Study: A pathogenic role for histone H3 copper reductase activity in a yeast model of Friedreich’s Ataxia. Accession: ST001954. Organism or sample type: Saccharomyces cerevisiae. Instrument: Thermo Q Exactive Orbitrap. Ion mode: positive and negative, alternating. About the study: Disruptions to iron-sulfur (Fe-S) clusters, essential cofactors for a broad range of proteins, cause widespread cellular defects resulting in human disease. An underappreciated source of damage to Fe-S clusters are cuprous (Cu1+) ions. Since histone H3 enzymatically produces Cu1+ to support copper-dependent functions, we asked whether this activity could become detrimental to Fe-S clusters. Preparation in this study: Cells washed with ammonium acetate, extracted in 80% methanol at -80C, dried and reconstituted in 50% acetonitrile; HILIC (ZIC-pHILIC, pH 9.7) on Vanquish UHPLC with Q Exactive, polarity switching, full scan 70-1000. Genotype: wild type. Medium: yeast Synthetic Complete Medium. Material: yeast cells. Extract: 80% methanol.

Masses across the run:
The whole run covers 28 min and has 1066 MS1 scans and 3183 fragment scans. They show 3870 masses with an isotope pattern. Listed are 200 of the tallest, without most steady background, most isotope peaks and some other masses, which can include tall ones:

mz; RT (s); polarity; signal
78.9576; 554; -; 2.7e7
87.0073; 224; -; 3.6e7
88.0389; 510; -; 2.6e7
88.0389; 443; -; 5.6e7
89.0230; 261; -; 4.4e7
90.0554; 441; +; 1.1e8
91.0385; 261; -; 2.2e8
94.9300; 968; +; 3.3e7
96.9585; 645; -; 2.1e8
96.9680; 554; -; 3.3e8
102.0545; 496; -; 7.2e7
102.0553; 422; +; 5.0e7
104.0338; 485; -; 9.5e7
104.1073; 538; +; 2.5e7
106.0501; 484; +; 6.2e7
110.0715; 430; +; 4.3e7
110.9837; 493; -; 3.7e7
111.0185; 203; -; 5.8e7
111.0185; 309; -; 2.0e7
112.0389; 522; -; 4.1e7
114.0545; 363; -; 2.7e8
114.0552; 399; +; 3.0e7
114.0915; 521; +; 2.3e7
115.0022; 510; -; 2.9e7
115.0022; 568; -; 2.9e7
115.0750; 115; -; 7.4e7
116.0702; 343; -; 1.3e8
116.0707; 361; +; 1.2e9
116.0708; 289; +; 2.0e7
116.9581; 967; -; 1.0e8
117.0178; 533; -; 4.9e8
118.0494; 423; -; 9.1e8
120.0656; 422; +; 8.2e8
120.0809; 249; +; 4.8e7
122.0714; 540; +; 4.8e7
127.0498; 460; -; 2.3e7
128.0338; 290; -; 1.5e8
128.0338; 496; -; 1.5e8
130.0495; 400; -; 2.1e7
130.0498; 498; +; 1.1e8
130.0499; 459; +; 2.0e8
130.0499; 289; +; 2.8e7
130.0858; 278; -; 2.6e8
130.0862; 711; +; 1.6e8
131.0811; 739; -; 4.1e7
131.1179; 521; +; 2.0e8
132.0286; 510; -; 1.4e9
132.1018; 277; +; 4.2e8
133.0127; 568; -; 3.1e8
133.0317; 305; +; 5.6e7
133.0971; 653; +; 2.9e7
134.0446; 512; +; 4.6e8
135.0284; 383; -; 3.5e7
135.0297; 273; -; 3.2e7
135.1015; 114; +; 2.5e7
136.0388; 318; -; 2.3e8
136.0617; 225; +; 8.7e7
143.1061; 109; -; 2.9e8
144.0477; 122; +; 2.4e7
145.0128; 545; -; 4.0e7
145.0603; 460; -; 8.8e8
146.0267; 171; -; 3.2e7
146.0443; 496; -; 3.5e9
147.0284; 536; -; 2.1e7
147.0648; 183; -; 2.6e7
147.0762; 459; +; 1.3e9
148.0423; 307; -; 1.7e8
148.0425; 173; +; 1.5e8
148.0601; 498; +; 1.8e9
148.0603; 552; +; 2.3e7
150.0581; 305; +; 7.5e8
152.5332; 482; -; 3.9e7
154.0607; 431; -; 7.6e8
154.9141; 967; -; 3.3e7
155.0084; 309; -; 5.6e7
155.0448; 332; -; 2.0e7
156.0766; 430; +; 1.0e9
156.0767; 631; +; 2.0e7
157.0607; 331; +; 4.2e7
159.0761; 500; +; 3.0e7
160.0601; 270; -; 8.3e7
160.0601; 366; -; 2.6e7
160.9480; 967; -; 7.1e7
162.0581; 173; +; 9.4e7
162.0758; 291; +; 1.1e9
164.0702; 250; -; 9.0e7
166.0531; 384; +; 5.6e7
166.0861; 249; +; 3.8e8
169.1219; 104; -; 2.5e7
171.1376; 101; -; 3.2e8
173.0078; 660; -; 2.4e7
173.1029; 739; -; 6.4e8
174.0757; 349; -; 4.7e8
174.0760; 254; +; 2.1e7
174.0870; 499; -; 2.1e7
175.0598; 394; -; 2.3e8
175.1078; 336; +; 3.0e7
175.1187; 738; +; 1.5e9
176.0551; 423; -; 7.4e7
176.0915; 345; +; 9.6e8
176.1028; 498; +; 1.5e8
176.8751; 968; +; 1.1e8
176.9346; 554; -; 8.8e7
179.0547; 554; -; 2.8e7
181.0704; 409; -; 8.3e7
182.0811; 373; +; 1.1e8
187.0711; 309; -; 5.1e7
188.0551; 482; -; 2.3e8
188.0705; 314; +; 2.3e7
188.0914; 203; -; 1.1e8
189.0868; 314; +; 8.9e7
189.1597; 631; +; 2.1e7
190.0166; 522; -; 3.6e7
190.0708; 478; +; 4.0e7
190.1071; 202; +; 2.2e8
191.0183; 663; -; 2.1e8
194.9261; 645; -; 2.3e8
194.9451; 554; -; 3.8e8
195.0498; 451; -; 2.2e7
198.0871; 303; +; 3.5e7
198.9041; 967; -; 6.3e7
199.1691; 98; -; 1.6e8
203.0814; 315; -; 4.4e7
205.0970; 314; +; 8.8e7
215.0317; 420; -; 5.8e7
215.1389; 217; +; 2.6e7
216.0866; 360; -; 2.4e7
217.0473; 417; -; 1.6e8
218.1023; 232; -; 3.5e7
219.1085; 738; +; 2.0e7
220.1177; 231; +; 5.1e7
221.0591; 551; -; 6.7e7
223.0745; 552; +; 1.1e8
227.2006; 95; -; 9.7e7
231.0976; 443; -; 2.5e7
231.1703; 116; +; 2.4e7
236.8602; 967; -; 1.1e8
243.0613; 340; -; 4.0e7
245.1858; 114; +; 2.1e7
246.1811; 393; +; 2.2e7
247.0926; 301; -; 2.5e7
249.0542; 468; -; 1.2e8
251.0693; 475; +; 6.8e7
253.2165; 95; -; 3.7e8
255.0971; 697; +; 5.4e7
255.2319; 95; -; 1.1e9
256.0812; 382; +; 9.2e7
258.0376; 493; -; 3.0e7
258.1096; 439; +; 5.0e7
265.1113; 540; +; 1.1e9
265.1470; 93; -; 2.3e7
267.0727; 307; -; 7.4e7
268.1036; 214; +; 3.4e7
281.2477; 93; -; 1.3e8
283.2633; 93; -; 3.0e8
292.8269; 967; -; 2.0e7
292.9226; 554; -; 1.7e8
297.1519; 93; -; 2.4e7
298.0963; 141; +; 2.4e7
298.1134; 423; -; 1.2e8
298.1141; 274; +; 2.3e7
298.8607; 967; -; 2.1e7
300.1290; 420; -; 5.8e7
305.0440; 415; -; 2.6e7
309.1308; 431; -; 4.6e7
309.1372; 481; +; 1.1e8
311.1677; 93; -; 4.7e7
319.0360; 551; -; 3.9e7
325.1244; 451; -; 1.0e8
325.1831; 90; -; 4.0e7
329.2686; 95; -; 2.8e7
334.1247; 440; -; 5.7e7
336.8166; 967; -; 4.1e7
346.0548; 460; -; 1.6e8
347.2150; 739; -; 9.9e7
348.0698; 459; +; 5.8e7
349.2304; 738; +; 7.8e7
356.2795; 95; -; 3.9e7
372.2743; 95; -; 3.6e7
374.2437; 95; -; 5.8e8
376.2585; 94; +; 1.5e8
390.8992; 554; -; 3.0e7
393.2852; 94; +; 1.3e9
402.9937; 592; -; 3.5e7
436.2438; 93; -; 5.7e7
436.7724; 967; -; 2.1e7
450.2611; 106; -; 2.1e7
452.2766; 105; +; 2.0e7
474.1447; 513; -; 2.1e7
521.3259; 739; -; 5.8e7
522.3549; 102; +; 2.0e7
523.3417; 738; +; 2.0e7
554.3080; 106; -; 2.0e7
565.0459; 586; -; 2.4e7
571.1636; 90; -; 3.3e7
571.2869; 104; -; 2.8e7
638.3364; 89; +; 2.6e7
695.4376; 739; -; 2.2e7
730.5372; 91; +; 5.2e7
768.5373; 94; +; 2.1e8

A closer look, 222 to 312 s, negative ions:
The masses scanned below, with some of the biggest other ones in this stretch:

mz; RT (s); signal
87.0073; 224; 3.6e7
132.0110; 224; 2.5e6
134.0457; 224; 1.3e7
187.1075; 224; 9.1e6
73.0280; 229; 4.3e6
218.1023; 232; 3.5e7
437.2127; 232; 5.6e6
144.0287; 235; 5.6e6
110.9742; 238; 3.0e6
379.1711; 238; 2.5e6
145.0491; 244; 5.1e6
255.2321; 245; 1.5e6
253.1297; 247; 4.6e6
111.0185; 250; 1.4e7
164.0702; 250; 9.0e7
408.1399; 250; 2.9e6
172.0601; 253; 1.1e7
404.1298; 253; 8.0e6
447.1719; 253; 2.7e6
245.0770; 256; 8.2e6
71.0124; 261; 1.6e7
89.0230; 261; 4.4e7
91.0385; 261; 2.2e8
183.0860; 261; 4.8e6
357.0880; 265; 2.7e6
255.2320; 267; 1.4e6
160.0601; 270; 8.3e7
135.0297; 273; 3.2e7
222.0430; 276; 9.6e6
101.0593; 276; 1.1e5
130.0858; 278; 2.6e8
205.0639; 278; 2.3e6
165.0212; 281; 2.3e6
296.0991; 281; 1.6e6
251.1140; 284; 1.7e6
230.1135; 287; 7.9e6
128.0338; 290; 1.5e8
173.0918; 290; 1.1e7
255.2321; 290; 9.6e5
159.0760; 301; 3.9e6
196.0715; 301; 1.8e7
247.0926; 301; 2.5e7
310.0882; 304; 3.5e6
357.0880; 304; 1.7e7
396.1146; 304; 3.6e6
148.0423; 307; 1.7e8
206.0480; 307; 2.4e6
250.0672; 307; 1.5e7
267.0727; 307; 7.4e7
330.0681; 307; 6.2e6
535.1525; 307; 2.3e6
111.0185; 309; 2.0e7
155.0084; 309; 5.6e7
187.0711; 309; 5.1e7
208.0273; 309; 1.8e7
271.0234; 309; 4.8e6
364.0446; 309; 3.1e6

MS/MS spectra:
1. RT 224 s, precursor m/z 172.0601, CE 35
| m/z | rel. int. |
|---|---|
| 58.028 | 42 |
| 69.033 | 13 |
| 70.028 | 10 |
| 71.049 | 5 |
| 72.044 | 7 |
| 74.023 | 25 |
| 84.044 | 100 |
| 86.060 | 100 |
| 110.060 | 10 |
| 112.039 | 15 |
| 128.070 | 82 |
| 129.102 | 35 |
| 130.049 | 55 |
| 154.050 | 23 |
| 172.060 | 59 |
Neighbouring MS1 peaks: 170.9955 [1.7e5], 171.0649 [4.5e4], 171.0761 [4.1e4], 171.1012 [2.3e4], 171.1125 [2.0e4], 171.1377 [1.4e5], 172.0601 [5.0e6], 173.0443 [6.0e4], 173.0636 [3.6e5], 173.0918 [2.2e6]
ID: Mass differences fit H2O to 154.050, C2H2O to 130.049, CO2 to 128.070, C3H2O3 to 86.060.

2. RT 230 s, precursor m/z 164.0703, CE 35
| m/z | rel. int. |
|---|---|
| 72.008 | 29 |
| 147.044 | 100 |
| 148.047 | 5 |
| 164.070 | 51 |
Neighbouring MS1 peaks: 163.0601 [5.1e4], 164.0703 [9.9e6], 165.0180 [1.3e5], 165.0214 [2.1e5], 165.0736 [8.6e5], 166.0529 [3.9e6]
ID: Putatively Phenylalanine (C9H11NO2, [M-H]-): NC(Cc1ccccc1)C(=O)O. Class: Organic acids and derivatives / Carboxylic acids and derivatives.
Assigned peaks: 147.044 C9H7O2- (NH3 lost) | 164.070 C9H10NO2- (precursor)

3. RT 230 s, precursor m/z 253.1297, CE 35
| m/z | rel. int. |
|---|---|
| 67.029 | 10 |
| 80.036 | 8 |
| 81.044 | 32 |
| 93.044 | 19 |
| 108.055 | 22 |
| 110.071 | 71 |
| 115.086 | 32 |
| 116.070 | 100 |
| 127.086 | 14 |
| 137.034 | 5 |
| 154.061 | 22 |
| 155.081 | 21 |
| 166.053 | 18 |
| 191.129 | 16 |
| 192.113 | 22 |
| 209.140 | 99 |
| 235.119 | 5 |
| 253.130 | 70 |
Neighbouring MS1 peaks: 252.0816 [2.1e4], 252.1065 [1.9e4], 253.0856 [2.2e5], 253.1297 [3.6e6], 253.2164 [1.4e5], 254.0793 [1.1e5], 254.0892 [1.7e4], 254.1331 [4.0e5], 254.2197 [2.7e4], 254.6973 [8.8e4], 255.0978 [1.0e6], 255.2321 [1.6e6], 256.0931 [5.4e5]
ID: Ion C11H17N4O3-, likely [M-H]- of C11H18N4O3; structure open. Likely class: Carboxylic acids and derivatives.
Assigned peaks: 80.036 CH6NO3- | 154.061 C6H8N3O2- (C5H9NO lost) | 155.081 C7H11N2O2- (C4H6N2O lost) | 166.053 C11H6N2-• | 191.129 C10H15N4- (CH2O3 lost) | 192.113 C10H14N3O- (CH3NO2 lost) | 209.140 C10H17N4O- (CO2 lost) | 235.119 C11H15N4O2- (H2O lost) | 253.130 C11H17N4O3- (precursor)
Possible structures for C11H18N4O3 [M-H]- (probability): 41% valylhistidine, CC(C)C(N)C(=O)NC(Cc1cnc[nH]1)C(=O)O | 4% histidyl-dl-valine, CC(C)C(NC(=O)C(N)Cc1cnc[nH]1)C(=O)O | 55% something else

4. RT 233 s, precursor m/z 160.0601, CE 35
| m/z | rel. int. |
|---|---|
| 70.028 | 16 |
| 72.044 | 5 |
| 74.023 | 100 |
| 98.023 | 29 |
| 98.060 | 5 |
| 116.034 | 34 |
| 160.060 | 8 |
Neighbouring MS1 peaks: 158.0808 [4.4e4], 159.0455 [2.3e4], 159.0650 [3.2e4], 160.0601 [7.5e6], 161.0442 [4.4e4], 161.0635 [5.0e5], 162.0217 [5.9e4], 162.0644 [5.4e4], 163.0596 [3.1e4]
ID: Ion formula C6H10NO4-; adduct and structure open. This scan alone may not settle the call. Much of the strong signal is not assigned to this ion.

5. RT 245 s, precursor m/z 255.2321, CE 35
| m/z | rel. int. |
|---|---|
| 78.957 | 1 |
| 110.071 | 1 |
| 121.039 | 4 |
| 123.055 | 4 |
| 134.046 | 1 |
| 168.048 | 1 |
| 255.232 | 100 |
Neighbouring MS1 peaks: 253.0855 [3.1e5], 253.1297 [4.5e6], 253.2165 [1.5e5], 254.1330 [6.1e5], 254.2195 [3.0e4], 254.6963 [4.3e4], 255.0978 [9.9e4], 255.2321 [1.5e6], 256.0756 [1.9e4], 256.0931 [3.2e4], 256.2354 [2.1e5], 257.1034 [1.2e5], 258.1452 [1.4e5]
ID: Ion formula C16H31O2-; adduct and structure open.

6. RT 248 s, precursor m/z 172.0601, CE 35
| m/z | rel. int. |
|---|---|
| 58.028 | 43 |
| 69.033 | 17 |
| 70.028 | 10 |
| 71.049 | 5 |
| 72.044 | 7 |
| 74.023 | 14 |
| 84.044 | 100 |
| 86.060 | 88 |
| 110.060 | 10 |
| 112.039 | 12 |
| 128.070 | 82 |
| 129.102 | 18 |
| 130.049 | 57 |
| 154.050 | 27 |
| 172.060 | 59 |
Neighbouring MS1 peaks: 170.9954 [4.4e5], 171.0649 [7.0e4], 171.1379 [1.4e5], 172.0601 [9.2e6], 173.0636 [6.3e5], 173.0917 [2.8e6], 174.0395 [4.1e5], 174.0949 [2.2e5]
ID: Mass differences fit H2O to 154.050, C2H2O to 130.049, CO2 to 128.070, C3H2O3 to 86.060.

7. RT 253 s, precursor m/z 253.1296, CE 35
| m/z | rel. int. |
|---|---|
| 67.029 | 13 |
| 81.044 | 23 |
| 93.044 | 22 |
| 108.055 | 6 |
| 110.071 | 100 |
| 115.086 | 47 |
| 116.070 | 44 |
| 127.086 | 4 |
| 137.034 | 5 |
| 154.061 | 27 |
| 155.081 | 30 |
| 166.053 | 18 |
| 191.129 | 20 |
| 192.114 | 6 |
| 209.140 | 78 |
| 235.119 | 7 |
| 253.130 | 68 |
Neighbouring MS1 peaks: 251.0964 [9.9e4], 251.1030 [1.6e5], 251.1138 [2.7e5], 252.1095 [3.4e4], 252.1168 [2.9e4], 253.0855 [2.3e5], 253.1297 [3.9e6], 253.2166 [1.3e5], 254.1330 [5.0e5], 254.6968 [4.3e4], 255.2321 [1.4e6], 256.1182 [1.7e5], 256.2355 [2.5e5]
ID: Ion C11H17N4O3-, likely [M-H]- of C11H18N4O3; structure open. Likely class: Carboxylic acids and derivatives.
Assigned peaks: 154.061 C6H8N3O2- (C5H9NO lost) | 155.081 C7H11N2O2- (C4H6N2O lost) | 166.053 C11H6N2-• | 191.129 C10H15N4- (CH2O3 lost) | 192.114 C10H14N3O- (CH3NO2 lost) | 209.140 C10H17N4O- (CO2 lost) | 235.119 C11H15N4O2- (H2O lost) | 253.130 C11H17N4O3- (precursor)
Possible structures for C11H18N4O3 [M-H]- (probability): 41% valylhistidine, CC(C)C(N)C(=O)NC(Cc1cnc[nH]1)C(=O)O | 4% histidyl-dl-valine, CC(C)C(NC(=O)C(N)Cc1cnc[nH]1)C(=O)O | 55% something else

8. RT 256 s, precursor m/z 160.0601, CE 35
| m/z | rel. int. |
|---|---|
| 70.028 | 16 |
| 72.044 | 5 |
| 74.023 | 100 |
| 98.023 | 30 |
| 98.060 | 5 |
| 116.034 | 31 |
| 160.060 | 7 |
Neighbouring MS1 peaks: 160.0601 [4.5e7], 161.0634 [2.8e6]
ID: [M-H]- of C6H11NO4, probably N-acetyl-threonine, CC(=O)NC(C(=O)O)C(C)O. Much of the strong signal is not assigned to this ion.

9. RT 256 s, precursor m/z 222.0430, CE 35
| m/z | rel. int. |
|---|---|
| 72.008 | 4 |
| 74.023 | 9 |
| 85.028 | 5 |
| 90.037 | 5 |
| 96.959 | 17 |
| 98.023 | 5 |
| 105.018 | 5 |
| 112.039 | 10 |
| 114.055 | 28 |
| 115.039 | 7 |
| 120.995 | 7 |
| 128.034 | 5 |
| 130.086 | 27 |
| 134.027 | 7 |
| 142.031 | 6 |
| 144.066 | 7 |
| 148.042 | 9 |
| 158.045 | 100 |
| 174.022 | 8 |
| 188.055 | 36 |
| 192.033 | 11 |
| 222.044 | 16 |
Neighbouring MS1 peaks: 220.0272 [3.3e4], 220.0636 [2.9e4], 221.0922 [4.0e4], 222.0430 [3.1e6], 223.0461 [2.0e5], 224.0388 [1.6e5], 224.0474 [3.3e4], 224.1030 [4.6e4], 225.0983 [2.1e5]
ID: Candidate ion formulas, none certain: C7H12NO5S- 0.78. Top candidate: [M-H]- of C7H13NO5S. Assuming C7H12NO5S-: peaks explained: 192.033 C6H10NO4S-, 188.055 C7H10NO5-, 174.022 C6H8NO3S-, 158.045 C6H8NO4-, 148.042 C5H10NO2S-, 144.066 C6H10NO3-, 115.039 C5H7O3-, 114.055 C5H8NO2-, 112.039 C5H6NO2-. Mass differences fit CH2O to 192.033, H2S to 188.055.

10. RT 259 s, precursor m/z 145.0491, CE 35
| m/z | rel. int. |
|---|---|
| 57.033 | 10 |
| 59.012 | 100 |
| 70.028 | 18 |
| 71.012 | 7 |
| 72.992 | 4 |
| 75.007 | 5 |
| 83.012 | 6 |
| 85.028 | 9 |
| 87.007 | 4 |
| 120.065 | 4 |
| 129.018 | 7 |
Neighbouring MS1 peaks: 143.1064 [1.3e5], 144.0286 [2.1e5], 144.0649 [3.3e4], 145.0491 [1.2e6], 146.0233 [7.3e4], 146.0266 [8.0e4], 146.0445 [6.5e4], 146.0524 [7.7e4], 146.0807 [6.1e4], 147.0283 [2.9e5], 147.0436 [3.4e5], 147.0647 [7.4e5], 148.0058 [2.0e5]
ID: Tentative composition C6H9O4-. The call may need more than this one scan.

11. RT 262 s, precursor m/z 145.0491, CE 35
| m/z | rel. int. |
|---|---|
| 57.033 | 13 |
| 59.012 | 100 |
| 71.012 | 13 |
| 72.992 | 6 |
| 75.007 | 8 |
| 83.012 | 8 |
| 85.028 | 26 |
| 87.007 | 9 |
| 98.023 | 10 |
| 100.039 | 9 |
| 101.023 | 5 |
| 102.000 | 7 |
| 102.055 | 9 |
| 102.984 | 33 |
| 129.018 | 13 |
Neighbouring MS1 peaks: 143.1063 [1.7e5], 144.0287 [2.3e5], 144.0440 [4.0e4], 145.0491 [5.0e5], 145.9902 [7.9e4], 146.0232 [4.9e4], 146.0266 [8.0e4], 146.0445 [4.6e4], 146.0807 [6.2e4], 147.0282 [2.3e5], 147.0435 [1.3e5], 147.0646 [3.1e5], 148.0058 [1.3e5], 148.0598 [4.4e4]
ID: Tentative composition C6H9O4-. The call may need more than this one scan.

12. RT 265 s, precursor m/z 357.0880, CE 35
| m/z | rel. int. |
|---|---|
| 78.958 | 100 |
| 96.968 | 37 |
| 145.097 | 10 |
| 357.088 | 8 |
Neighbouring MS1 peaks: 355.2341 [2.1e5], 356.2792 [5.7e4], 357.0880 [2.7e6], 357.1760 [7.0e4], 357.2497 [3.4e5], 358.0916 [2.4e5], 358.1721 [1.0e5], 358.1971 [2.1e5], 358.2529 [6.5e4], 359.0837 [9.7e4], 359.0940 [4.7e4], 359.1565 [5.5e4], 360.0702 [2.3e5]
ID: Ion C11H22N2O7PS-, likely [M-H]- of C11H23N2O7PS; structure open. Much of the strong signal is not assigned to this ion.

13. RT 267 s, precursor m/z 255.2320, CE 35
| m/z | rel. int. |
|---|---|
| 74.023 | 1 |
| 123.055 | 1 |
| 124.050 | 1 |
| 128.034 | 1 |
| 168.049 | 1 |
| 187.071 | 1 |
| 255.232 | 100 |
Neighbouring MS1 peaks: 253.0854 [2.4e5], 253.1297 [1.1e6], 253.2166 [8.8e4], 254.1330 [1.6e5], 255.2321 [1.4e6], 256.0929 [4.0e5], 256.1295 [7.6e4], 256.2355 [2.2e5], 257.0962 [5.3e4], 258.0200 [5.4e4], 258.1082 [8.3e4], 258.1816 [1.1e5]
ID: Tentative composition C16H31O2-.

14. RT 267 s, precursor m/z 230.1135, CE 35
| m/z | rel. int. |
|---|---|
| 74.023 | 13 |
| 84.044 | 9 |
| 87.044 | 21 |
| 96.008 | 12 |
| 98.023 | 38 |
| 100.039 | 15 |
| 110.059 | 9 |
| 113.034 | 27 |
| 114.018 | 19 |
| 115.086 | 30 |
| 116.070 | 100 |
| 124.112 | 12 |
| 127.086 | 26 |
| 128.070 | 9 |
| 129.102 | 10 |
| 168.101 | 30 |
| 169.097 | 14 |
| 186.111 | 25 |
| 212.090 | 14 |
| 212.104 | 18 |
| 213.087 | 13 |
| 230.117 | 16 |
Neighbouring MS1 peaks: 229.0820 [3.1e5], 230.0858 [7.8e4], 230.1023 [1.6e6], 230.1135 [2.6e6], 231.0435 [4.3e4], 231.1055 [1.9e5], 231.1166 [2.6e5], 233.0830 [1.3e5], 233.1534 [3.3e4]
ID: Mass differences fit NH3 to 213.087, H2O to 212.104.

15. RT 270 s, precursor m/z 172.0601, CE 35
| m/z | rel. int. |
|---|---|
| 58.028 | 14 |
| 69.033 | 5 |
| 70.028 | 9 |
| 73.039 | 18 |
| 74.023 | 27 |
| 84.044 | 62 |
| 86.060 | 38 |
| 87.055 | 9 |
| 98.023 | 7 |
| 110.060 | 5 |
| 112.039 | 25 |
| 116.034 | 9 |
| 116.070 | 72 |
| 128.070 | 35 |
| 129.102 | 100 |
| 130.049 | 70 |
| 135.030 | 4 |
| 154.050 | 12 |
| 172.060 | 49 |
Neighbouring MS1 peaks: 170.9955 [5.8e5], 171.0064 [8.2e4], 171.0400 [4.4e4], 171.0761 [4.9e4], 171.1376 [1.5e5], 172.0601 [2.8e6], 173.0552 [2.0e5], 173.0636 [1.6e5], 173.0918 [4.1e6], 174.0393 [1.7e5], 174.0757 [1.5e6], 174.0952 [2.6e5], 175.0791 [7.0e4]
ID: Mass differences fit C2H2O to 130.049, CO2 to 128.070, C2H4O2 to 112.039, C3H2O3 to 86.060.

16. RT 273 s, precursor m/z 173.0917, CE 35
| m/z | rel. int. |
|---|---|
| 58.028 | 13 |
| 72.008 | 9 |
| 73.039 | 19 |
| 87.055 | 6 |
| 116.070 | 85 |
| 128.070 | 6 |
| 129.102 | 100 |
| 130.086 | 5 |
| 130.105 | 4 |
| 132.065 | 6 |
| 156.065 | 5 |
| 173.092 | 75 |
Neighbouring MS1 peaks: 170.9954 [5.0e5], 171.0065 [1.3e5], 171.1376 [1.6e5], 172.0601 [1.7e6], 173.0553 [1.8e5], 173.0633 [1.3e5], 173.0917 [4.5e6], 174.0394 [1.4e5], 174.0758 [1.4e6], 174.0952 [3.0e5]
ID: Tentative composition C7H13N2O3-. The call may need more than this one scan.

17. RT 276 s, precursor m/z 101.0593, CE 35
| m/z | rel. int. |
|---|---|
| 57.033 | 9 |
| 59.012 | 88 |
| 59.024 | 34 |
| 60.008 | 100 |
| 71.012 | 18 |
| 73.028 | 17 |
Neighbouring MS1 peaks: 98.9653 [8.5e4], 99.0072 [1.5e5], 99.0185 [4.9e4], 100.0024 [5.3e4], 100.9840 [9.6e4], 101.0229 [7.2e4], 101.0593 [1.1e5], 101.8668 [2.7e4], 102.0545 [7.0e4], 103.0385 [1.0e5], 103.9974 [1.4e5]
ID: Mass differences fit C3H6 to 59.012. The spectrum may be mixed.

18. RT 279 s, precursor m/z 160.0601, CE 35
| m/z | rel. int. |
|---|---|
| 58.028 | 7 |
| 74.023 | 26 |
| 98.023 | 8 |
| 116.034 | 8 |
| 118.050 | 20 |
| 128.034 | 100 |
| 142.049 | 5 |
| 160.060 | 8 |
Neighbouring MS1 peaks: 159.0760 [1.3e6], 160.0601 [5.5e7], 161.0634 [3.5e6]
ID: Tentative composition C6H10NO4-. The call may need more than this one scan. Much of the strong signal is not assigned to this ion.

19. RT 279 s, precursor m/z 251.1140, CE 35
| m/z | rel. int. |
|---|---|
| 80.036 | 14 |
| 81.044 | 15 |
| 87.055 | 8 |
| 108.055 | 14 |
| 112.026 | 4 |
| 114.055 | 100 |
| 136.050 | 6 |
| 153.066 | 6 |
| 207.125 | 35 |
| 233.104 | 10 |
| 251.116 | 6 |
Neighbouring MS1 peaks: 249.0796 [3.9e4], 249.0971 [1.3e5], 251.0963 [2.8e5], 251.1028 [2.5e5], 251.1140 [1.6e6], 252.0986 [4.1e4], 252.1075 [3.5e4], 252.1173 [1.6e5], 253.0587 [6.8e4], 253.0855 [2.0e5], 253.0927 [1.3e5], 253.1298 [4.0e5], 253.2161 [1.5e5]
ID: Likely Histidylproline, NC(Cc1c[nH]cn1)C(=O)N1CCCC1C(=O)O or a close isomer (C11H16N4O3, [M-H]-). Likely class: Carboxylic acids and derivatives.
Assigned peaks: 80.036 CH6NO3- | 153.066 C7H9N2O2- (C4H6N2O lost) | 207.125 C10H15N4O- (CO2 lost) | 233.104 C11H13N4O2- (H2O lost) | 251.116 C11H15N4O3- (precursor)
Possible structures for C11H16N4O3 [M-H]- (probability): 47% Histidylproline, NC(Cc1c[nH]cn1)C(=O)N1CCCC1C(=O)O | 53% something else

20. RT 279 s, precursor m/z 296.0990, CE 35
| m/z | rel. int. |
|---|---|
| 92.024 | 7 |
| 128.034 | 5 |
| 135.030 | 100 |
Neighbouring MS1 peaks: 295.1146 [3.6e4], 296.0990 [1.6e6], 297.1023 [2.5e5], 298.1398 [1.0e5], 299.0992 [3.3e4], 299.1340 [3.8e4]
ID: Tentative composition C11H14N5O5-.
Assigned peaks: 135.030 C4H7O5-
Possible structures (probability): 15% CC(=O)OCC(CO)OCn1cnc2c(=O)[nH]c(N)nc21 as [M-H]- | 7% NC1CC(n2cnc3c(=O)[nH]cnc32)OC1CO as [M+HCOO]- | 78% something else

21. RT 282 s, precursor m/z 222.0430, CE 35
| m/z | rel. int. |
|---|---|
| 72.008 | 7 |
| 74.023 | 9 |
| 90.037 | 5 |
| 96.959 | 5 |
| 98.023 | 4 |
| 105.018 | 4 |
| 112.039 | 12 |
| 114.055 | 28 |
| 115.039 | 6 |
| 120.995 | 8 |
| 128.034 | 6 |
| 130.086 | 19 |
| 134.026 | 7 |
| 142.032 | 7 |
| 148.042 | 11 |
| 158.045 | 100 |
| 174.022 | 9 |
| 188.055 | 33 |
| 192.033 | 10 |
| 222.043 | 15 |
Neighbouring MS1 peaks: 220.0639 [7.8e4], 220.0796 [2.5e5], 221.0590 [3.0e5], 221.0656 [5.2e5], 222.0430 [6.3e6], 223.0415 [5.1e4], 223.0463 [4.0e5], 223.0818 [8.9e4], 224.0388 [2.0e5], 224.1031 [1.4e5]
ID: Candidate ion formulas, none certain: C7H12NO5S- 0.42. Mass differences fit CH2O to 192.033, H2S to 188.055, C2H2O3 to 148.042.

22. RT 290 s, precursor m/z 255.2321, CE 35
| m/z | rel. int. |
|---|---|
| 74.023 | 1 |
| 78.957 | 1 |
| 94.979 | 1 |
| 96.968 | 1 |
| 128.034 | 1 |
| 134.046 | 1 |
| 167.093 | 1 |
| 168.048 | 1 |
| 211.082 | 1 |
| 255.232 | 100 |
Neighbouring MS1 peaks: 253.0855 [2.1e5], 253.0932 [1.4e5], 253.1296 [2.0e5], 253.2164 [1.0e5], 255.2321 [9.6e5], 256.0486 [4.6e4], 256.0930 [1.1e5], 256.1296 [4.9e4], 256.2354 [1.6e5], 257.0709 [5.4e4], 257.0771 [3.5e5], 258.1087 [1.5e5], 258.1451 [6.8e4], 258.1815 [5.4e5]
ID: Tentative composition C16H31O2-.

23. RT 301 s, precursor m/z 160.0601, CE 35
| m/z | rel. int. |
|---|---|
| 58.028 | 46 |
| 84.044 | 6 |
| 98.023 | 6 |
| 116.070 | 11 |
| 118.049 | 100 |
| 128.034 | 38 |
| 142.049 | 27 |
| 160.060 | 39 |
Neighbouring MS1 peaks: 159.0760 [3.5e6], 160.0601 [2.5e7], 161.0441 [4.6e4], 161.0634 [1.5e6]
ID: Tentative composition C6H10NO4-. The call may need more than this one scan. Much of the strong signal is not assigned to this ion.

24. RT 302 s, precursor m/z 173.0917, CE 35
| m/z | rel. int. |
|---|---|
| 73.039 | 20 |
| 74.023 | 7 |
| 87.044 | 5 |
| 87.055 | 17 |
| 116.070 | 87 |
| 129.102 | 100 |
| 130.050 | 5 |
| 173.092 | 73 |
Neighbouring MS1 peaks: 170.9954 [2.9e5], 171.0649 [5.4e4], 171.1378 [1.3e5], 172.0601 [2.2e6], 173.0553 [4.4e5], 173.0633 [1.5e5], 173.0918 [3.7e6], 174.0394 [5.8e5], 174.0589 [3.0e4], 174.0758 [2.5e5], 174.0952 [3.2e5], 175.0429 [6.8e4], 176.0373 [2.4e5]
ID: Tentative composition C7H13N2O3-. The call may need more than this one scan.

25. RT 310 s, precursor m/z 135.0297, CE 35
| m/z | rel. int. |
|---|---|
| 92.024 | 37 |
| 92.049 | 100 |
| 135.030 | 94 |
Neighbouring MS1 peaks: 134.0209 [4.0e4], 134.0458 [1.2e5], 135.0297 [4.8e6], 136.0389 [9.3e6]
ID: Tentative composition C4H7O5-. Much of the strong signal is not assigned to this ion.

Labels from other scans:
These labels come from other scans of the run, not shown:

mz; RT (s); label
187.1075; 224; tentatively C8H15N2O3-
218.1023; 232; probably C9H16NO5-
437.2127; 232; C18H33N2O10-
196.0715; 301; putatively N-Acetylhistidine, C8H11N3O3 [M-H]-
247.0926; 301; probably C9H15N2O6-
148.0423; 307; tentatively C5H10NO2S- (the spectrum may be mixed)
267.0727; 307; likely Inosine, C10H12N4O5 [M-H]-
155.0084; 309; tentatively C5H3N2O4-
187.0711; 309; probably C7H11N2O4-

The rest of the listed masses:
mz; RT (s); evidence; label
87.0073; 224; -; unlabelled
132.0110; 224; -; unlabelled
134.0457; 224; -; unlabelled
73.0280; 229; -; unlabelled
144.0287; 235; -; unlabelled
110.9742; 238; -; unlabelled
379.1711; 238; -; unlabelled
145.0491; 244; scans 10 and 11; tentatively C6H9O4-
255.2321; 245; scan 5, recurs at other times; probably C16H31O2- (perhaps background, or a peak's tail)
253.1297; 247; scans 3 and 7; probably C11H18N4O3 [M-H]-
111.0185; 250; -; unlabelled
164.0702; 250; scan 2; putatively Phenylalanine, C9H11NO2 [M-H]-
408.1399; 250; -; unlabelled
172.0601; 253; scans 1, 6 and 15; unlabelled
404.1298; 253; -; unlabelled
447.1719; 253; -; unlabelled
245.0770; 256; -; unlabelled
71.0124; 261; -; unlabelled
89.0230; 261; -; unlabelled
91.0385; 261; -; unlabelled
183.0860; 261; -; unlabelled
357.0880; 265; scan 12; probably C11H23N2O7PS [M-H]- (the spectrum may be mixed)
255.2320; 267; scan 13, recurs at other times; tentatively C16H31O2- (perhaps background, or a peak's tail)
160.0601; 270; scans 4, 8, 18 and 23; likely N-acetyl-threonine, C6H11NO4 [M-H]- (the spectrum may be mixed)
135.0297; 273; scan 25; tentatively C4H7O5- (the spectrum may be mixed)
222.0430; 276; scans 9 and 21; unlabelled
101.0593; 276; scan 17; unlabelled
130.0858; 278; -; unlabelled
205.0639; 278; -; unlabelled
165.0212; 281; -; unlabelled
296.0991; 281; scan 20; tentatively C11H14N5O5-
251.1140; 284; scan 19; likely Histidylproline or an isomer, C11H16N4O3 [M-H]-
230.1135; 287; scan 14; unlabelled
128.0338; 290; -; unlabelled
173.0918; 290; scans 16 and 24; tentatively C7H13N2O3-
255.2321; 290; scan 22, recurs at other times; tentatively C16H31O2- (perhaps background, or a peak's tail)
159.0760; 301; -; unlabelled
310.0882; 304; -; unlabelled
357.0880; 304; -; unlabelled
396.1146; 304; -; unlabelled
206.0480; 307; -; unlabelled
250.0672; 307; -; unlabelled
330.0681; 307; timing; probably [M+NO3]- of the molecule that gives 267.0727 (likely Inosine)
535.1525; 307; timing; probably [2M-H]- of the molecule that gives 267.0727 (likely Inosine)
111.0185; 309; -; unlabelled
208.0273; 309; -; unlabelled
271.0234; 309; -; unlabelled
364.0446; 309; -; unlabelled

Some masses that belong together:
- At 307 s, 3 masses probably come from one molecule, likely Inosine (C10H12N4O5): 267.0727 [M-H]-, 330.0681 [M+NO3]- and 535.1525 [2M-H]-.